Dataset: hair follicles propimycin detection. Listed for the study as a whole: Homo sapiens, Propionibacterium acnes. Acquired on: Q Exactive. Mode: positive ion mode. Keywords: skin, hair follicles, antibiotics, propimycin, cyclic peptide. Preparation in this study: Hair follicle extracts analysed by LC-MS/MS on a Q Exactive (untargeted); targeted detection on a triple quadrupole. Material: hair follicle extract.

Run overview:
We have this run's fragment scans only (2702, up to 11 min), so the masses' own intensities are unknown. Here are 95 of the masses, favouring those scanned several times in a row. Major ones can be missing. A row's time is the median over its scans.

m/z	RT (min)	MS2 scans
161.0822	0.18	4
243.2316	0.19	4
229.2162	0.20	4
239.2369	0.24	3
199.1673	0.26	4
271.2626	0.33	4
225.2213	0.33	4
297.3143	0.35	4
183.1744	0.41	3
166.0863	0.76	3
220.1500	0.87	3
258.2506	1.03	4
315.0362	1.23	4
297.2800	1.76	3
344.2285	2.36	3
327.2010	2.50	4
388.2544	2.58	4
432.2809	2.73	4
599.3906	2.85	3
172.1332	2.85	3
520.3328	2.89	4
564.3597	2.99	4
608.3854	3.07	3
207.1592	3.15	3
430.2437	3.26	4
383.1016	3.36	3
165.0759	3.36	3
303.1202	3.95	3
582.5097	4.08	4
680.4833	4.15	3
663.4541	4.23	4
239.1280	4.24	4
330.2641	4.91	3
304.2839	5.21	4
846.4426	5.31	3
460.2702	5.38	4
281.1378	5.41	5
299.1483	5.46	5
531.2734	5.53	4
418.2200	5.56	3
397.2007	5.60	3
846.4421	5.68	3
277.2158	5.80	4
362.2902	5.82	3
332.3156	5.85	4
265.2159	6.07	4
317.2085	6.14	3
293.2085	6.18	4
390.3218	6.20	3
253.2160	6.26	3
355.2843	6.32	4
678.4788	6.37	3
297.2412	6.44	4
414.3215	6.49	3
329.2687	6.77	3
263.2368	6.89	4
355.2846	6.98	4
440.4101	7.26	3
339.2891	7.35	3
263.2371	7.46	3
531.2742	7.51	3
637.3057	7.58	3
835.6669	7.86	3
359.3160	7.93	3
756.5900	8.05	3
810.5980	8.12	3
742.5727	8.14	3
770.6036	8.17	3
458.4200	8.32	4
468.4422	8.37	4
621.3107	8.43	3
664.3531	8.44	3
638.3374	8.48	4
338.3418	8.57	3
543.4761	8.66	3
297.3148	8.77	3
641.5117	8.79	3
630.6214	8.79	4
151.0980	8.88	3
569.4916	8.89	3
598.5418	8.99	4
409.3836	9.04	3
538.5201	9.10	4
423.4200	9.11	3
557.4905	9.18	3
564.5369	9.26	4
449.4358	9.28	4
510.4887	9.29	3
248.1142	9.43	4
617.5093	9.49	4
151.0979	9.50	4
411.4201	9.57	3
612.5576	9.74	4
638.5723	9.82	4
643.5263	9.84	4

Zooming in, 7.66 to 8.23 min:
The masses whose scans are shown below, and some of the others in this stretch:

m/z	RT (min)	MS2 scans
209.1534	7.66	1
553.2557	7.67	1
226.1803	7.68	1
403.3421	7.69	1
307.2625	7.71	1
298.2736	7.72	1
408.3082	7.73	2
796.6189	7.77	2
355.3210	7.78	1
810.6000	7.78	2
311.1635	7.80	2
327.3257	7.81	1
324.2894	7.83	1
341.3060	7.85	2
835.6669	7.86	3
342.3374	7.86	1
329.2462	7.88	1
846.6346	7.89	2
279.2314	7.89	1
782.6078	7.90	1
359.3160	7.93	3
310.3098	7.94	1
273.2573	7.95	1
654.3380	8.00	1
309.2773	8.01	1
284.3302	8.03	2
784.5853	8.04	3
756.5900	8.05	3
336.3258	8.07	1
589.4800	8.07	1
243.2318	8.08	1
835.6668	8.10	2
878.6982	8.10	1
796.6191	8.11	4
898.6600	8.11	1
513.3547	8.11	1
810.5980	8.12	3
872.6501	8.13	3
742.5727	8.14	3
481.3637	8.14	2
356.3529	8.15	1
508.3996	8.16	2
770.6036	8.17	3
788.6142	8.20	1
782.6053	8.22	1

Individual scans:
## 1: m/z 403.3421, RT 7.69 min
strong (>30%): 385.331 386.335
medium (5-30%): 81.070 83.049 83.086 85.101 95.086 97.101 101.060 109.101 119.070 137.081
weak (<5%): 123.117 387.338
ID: Ion C23H47O5+, likely [M+H]+ of C23H46O5; structure open. Confidence 0.94. Likely class: Fatty Acyls.
Peaks:
  81.070 = C6H9+
  83.049 = C5H7O+
  83.086 = C6H11+
  85.101 = C6H13+
  95.086 = C7H11+
  97.101 = C7H13+
  101.060 = C5H9O2+
  109.101 = C8H13+
  119.070 = C5H11O3+
  137.081 = C5H13O4+
  385.331 = C23H45O4+ (H2O lost)

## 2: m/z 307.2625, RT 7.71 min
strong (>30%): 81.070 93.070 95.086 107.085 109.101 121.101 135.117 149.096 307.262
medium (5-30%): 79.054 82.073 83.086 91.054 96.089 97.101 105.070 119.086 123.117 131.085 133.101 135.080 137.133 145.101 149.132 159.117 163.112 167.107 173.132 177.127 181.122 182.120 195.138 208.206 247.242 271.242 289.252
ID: Ion formula C20H35O2+; adduct and structure open. Confidence 1.00.
Peaks:
  79.054 = C6H7+
  81.070 = C6H9+
  83.086 = C6H11+
  91.054 = C7H7+
  93.070 = C7H9+
  95.086 = C7H11+
  97.101 = C7H13+
  105.070 = C8H9+
  107.085 = C8H11+
  109.101 = C8H13+
  119.086 = C9H11+
  131.085 = C10H11+
  133.101 = C10H13+
  135.080 = C9H11O+
  137.133 = C10H17+
  145.101 = C11H13+
  149.096 = C10H13O+
  159.117 = C12H15+
  163.112 = C11H15O+
  167.107 = C10H15O2+
  177.127 = C12H17O+
  181.122 = C11H17O2+
  195.138 = C12H19O2+
  247.242 = C18H31+ (C2H4O2 lost)
  271.242 = C20H31+ (2 H2O lost)
  289.252 = C20H33O+ (H2O lost)
  307.262 = C20H35O2+ (precursor)

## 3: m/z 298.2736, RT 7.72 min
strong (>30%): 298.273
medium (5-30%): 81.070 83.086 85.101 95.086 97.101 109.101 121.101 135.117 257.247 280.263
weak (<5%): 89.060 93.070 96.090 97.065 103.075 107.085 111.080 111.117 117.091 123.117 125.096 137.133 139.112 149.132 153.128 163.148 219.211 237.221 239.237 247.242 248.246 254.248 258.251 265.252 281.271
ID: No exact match. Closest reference: Lactobacillic acid, CCCCCCC1CC1CCCCCCCCCC(=O)O ([M+H]+ 297.2788), shifted by +0.9952 (+N -CH). So [M+H]+ of C18H35NO2. The formula is firmer than the structure.
Peaks:
  81.070 = C6H9+
  83.086 = C6H11+
  85.101 = C6H13+
  93.070 = C7H9+
  95.086 = C7H11+
  97.065 = C6H9O+
  97.101 = C7H13+
  107.085 = C8H11+
  109.101 = C8H13+
  111.080 = C7H11O+
  111.117 = C8H15+
  125.096 = C8H13O+
  137.133 = C10H17+
  139.112 = C9H15O+
  153.128 = C10H17O+
  163.148 = C12H19+
  219.211 = C16H27+
  280.263 = C18H34NO+ (H2O lost)
  298.273 = C18H36NO2+ (precursor)

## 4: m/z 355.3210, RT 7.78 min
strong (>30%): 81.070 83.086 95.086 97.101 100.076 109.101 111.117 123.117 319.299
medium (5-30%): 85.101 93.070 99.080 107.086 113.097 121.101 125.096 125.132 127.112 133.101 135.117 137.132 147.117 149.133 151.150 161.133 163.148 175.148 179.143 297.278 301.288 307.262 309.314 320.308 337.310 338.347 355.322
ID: Ion formula C22H43O3+; adduct and structure open. Confidence 0.99.
Peaks:
  81.070 = C6H9+
  83.086 = C6H11+
  85.101 = C6H13+
  93.070 = C7H9+
  95.086 = C7H11+
  97.101 = C7H13+
  99.080 = C6H11O+
  107.086 = C8H11+
  109.101 = C8H13+
  111.117 = C8H15+
  125.096 = C8H13O+
  125.132 = C9H17+
  127.112 = C8H15O+
  133.101 = C10H13+
  137.132 = C10H17+
  147.117 = C11H15+
  161.133 = C12H17+
  163.148 = C12H19+
  175.148 = C13H19+
  179.143 = C12H19O+
  297.278 = C19H37O2+ (C3H6O lost)
  301.288 = C22H37+ (3 H2O lost)
  307.262 = C20H35O2+
  309.314 = C21H41O+ (CH2O2 lost)
  319.299 = C22H39O+ (2 H2O lost)
  337.310 = C22H41O2+ (H2O lost)
  355.322 = C22H43O3+ (precursor)

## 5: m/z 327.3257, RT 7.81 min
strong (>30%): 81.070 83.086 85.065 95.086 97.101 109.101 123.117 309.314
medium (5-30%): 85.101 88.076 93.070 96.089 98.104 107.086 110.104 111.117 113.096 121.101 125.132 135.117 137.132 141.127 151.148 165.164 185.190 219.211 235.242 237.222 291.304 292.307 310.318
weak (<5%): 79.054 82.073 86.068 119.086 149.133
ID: Ion C21H43O2+, likely [M+H]+ of C21H42O2; structure open. Confidence 0.97.
Peaks:
  79.054 = C6H7+
  81.070 = C6H9+
  83.086 = C6H11+
  85.065 = C5H9O+
  85.101 = C6H13+
  93.070 = C7H9+
  95.086 = C7H11+
  97.101 = C7H13+
  107.086 = C8H11+
  109.101 = C8H13+
  111.117 = C8H15+
  113.096 = C7H13O+
  125.132 = C9H17+
  137.132 = C10H17+
  141.127 = C9H17O+
  151.148 = C11H19+
  165.164 = C12H21+
  185.190 = C12H25O+
  291.304 = C21H39+ (2 H2O lost)
  309.314 = C21H41O+ (H2O lost)

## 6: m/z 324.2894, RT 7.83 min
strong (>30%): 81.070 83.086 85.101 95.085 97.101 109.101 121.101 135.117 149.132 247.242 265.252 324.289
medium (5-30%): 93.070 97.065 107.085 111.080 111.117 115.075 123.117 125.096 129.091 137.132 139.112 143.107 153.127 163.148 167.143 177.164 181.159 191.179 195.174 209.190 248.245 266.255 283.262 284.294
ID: Tentative composition C20H38NO2+. Confidence 0.89.
Peaks:
  81.070 = C6H9+
  83.086 = C6H11+
  85.101 = C6H13+
  93.070 = C7H9+
  95.085 = C7H11+
  97.065 = C6H9O+
  97.101 = C7H13+
  107.085 = C8H11+
  109.101 = C8H13+
  111.080 = C7H11O+
  111.117 = C8H15+
  115.075 = C6H11O2+
  125.096 = C8H13O+
  129.091 = C7H13O2+
  137.132 = C10H17+
  139.112 = C9H15O+
  143.107 = C8H15O2+
  153.127 = C10H17O+
  163.148 = C12H19+
  167.143 = C11H19O+
  177.164 = C13H21+
  181.159 = C12H21O+
  191.179 = C14H23+
  195.174 = C13H23O+
  209.190 = C14H25O+
  247.242 = C18H31+ (C2H7NO2 lost)
  265.252 = C18H33O+ (C2H5NO lost)
  283.262 = C18H35O2+ (C2H3N lost)
  324.289 = C20H38NO2+ (precursor)

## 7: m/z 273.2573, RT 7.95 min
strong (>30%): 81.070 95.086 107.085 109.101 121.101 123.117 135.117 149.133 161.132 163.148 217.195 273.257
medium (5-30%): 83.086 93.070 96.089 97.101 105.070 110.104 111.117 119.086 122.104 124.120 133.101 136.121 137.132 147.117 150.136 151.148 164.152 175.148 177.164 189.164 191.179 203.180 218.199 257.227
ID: Ion formula C20H33+; adduct and structure open. Confidence 1.00.
Peaks:
  81.070 = C6H9+
  83.086 = C6H11+
  93.070 = C7H9+
  95.086 = C7H11+
  97.101 = C7H13+
  105.070 = C8H9+
  107.085 = C8H11+
  109.101 = C8H13+
  111.117 = C8H15+
  119.086 = C9H11+
  133.101 = C10H13+
  137.132 = C10H17+
  147.117 = C11H15+
  151.148 = C11H19+
  161.132 = C12H17+
  163.148 = C12H19+
  175.148 = C13H19+ (C7H14 lost)
  177.164 = C13H21+ (C7H12 lost)
  189.164 = C14H21+ (C6H12 lost)
  191.179 = C14H23+ (C6H10 lost)
  203.180 = C15H23+ (C5H10 lost)
  217.195 = C16H25+ (C4H8 lost)
  257.227 = C19H29+ (CH4 lost)
  273.257 = C20H33+ (precursor)

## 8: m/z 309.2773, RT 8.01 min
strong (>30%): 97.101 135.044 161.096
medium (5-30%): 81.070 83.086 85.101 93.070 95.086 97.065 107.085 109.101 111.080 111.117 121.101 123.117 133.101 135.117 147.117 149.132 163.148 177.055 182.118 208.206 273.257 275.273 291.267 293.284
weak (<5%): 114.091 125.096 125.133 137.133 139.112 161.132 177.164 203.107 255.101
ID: Ion formula C20H37O2+; adduct and structure open.

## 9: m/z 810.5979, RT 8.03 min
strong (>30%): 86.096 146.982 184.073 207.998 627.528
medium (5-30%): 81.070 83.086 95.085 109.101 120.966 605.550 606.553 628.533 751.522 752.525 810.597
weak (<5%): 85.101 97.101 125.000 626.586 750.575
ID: Ion formula C46H85NO8P+; adduct and structure open. Confidence 0.93. Likely class: Glycerophospholipids. This scan alone may not settle the call.
Peaks:
  81.070 = C6H9+
  83.086 = C6H11+
  85.101 = C6H13+
  86.096 = C5H12N+
  95.085 = C7H11+
  97.101 = C7H13+
  109.101 = C8H13+
  125.000 = C2H6O4P+
  184.073 = C5H15NO4P+
  605.550 = C39H73O4+
  752.525 = C42H75NO8P+ (C4H10 lost)
  810.597 = C46H85NO8P+ (precursor)

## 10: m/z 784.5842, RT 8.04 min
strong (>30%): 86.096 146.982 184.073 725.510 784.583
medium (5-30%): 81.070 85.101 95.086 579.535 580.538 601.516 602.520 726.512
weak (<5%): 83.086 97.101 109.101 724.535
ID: C42H84NO8P, [M+Na]+: PC 34:0 or an isomer (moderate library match). Compound class: phosphatidylcholine.
Peaks:
  81.070 = C6H9+
  86.096 = C5H12N+
  95.086 = C7H11+
  146.982 = C2H5NaO4P+
  725.510 = C39H75NaO8P+ (C3H9N lost)
  784.583 = C42H84NNaO8P+ (precursor)

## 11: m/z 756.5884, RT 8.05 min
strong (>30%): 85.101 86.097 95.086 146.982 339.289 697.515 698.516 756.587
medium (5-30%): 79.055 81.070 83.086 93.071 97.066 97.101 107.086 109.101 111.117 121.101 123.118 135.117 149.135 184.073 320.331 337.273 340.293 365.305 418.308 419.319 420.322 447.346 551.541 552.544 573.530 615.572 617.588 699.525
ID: Ion formula C43H83NO7P+; adduct and structure open. Confidence 0.90. Likely class: Glycerophospholipids. This scan alone may not settle the call.
Peaks:
  79.055 = C6H7+
  81.070 = C6H9+
  83.086 = C6H11+
  85.101 = C6H13+
  86.097 = C5H12N+
  93.071 = C7H9+
  95.086 = C7H11+
  97.101 = C7H13+
  107.086 = C8H11+
  109.101 = C8H13+
  111.117 = C8H15+
  184.073 = C5H15NO4P+
  320.331 = C22H42N+
  337.273 = C21H37O3+
  339.289 = C21H39O3+
  365.305 = C23H41O3+
  418.308 = C22H45NO4P+
  420.322 = C22H47NO4P+
  447.346 = C28H47O4+
  551.541 = C36H71O3+
  615.572 = C41H75O3+
  617.588 = C41H77O3+
  697.515 = C40H74O7P+ (C3H9N lost)
  756.587 = C43H83NO7P+ (precursor)

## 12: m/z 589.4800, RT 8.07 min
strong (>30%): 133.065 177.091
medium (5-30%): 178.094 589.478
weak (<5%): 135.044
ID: Ion C35H66NaO5+, likely [M+Na]+ of C35H66O5; structure open. Confidence 0.96. Likely class: Glycerolipids.
Peaks:
  133.065 = C9H9O+
  177.091 = C11H13O2+
  589.478 = C35H66NaO5+ (precursor)

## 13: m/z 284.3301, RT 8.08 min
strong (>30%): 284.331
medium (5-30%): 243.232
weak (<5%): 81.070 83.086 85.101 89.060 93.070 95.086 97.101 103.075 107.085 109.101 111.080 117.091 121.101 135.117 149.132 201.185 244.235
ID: Low-mass fragments fit 85.101 C6H13+, 83.086 C6H11+, 81.070 C6H9+. No confident formula. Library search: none.

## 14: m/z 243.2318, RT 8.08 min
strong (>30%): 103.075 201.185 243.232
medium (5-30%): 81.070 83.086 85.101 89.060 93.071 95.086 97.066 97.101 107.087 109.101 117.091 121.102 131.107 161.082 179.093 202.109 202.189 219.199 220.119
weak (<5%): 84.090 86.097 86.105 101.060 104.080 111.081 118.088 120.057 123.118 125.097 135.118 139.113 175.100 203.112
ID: Ion formula C15H31O2+; adduct and structure open. Confidence 1.00. Likely class: Fatty Acyls.
Peaks:
  81.070 = C6H9+
  83.086 = C6H11+
  85.101 = C6H13+
  93.071 = C7H9+
  95.086 = C7H11+
  97.066 = C6H9O+
  97.101 = C7H13+
  103.075 = C5H11O2+
  107.087 = C8H11+
  109.101 = C8H13+
  111.081 = C7H11O+
  117.091 = C6H13O2+
  131.107 = C7H15O2+
  201.185 = C12H25O2+ (C3H6 lost)
  243.232 = C15H31O2+ (precursor)

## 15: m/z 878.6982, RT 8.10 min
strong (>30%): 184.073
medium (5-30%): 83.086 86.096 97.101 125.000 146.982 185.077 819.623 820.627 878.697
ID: Likely the lipid PC O-44:5 (C52H96NO7P, [M+H]+). This scan alone may not settle the call. Confidence 0.77.
Peaks:
  83.086 = C6H11+
  86.096 = C5H12N+
  97.101 = C7H13+
  125.000 = C2H6O4P+
  184.073 = C5H15NO4P+
  819.623 = C49H88O7P+ (C3H9N lost)
  878.697 = C52H97NO7P+ (precursor)

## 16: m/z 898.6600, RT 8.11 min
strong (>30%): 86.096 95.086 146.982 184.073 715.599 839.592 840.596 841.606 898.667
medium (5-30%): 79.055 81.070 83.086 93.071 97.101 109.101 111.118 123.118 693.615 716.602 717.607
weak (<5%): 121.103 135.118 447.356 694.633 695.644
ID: Low-mass fragments fit 109.101 C8H13+, 97.101 C7H13+, 95.086 C7H11+, 93.071 C7H9+, 86.096 C5H12N+, 83.086 C6H11+, 81.070 C6H9+, 79.055 C6H7+. No confident formula. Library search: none.

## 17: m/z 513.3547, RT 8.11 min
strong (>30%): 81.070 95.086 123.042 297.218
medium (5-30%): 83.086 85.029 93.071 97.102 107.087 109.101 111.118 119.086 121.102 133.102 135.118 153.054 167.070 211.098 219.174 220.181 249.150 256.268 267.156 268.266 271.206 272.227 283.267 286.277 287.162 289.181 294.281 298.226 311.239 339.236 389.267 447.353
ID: Tentative composition C30H50NaO5+. Confidence 0.65.
Peaks:
  81.070 = C6H9+
  83.086 = C6H11+
  85.029 = C4H5O2+
  93.071 = C7H9+
  95.086 = C7H11+
  97.102 = C7H13+
  109.101 = C8H13+
  119.086 = C9H11+
  123.042 = C5H8NaO2+
  133.102 = C10H13+
  153.054 = C8H9O3+
  167.070 = C9H11O3+
  211.098 = C11H15O4+
  219.174 = C15H23O+
  249.150 = C15H21O3+
  267.156 = C13H24NaO4+
  271.206 = C19H27O+
  287.162 = C16H24NaO3+
  289.181 = C18H25O3+
  297.218 = C19H30NaO+
  298.226 = C19H31NaO+•

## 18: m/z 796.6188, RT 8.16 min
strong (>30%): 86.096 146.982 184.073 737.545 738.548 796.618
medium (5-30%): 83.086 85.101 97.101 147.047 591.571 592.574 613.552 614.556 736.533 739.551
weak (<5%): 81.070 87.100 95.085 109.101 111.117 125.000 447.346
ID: Tentative composition C44H88NNaO7P+. Confidence 0.85. Likely class: Glycerophospholipids.
Peaks:
  83.086 = C6H11+
  85.101 = C6H13+
  86.096 = C5H12N+
  95.085 = C7H11+
  97.101 = C7H13+
  111.117 = C8H15+
  146.982 = C2H5NaO4P+
  447.346 = C26H48NaO4+
  737.545 = C41H79NaO7P+ (C3H9N lost)
  796.618 = C44H88NNaO7P+ (precursor)

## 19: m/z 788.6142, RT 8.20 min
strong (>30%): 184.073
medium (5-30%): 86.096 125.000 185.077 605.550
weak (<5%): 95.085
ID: Level 3: PC 36:1 | C44H86NO8P | [M+H]+. Only the total of carbons and double bonds is known.
Peaks:
  86.096 = C5H12N+
  125.000 = C2H6O4P+
  184.073 = C5H15NO4P+
  605.550 = C39H73O4+

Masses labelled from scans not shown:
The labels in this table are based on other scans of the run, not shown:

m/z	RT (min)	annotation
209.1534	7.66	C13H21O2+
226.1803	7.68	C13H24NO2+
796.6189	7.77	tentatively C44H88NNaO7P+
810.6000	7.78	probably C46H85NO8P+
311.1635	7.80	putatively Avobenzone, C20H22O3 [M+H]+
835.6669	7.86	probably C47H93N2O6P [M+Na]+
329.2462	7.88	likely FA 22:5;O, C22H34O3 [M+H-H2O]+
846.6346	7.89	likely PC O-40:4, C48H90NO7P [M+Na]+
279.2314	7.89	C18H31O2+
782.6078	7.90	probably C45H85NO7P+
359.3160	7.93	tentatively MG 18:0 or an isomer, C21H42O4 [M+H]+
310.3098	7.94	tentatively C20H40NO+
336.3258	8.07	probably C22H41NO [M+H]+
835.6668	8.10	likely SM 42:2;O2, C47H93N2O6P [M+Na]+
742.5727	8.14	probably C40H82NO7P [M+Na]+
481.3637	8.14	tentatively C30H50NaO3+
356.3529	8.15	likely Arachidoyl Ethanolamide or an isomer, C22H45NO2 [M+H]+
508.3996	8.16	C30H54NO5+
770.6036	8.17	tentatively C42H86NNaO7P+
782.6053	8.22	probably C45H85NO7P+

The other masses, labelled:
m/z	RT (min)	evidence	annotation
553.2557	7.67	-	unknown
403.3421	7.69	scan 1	probably C23H46O5 [M+H]+
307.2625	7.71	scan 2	C20H35O2+
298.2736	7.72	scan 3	probably C18H35NO2 [M+H]+
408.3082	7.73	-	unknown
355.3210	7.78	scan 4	C22H43O3+
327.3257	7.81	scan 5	probably C21H42O2 [M+H]+
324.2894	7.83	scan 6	tentatively C20H38NO2+
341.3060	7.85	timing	probably [M+H-H2O]+ of the molecule that gives 359.3160 (tentatively MG 18:0 or an isomer)
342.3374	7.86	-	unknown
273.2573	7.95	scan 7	C20H33+
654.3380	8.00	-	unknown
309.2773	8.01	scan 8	probably C20H37O2+
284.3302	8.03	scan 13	unknown
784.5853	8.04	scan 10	tentatively PC 34:0 or an isomer, C42H84NO8P [M+Na]+
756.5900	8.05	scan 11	probably C43H83NO7P+
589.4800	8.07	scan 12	probably C35H66O5 [M+Na]+
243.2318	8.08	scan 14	C15H31O2+
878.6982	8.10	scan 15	likely PC O-44:5, C52H96NO7P [M+H]+
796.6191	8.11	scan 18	tentatively C44H88NNaO7P+
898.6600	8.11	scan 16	unknown
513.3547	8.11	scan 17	tentatively C30H50NaO5+
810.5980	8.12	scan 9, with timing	probably C46H85NO8P+, though it may just be [M+Na]+ of the molecule that gives 788.6142 (PC 36:1)
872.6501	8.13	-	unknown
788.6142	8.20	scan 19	PC 36:1, C44H86NO8P [M+H]+

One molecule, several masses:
- At 7.93 min, 2 masses probably come from one molecule, tentatively MG 18:0 or an isomer (C21H42O4): 359.3160 [M+H]+ and 341.3060 [M+H-H2O]+.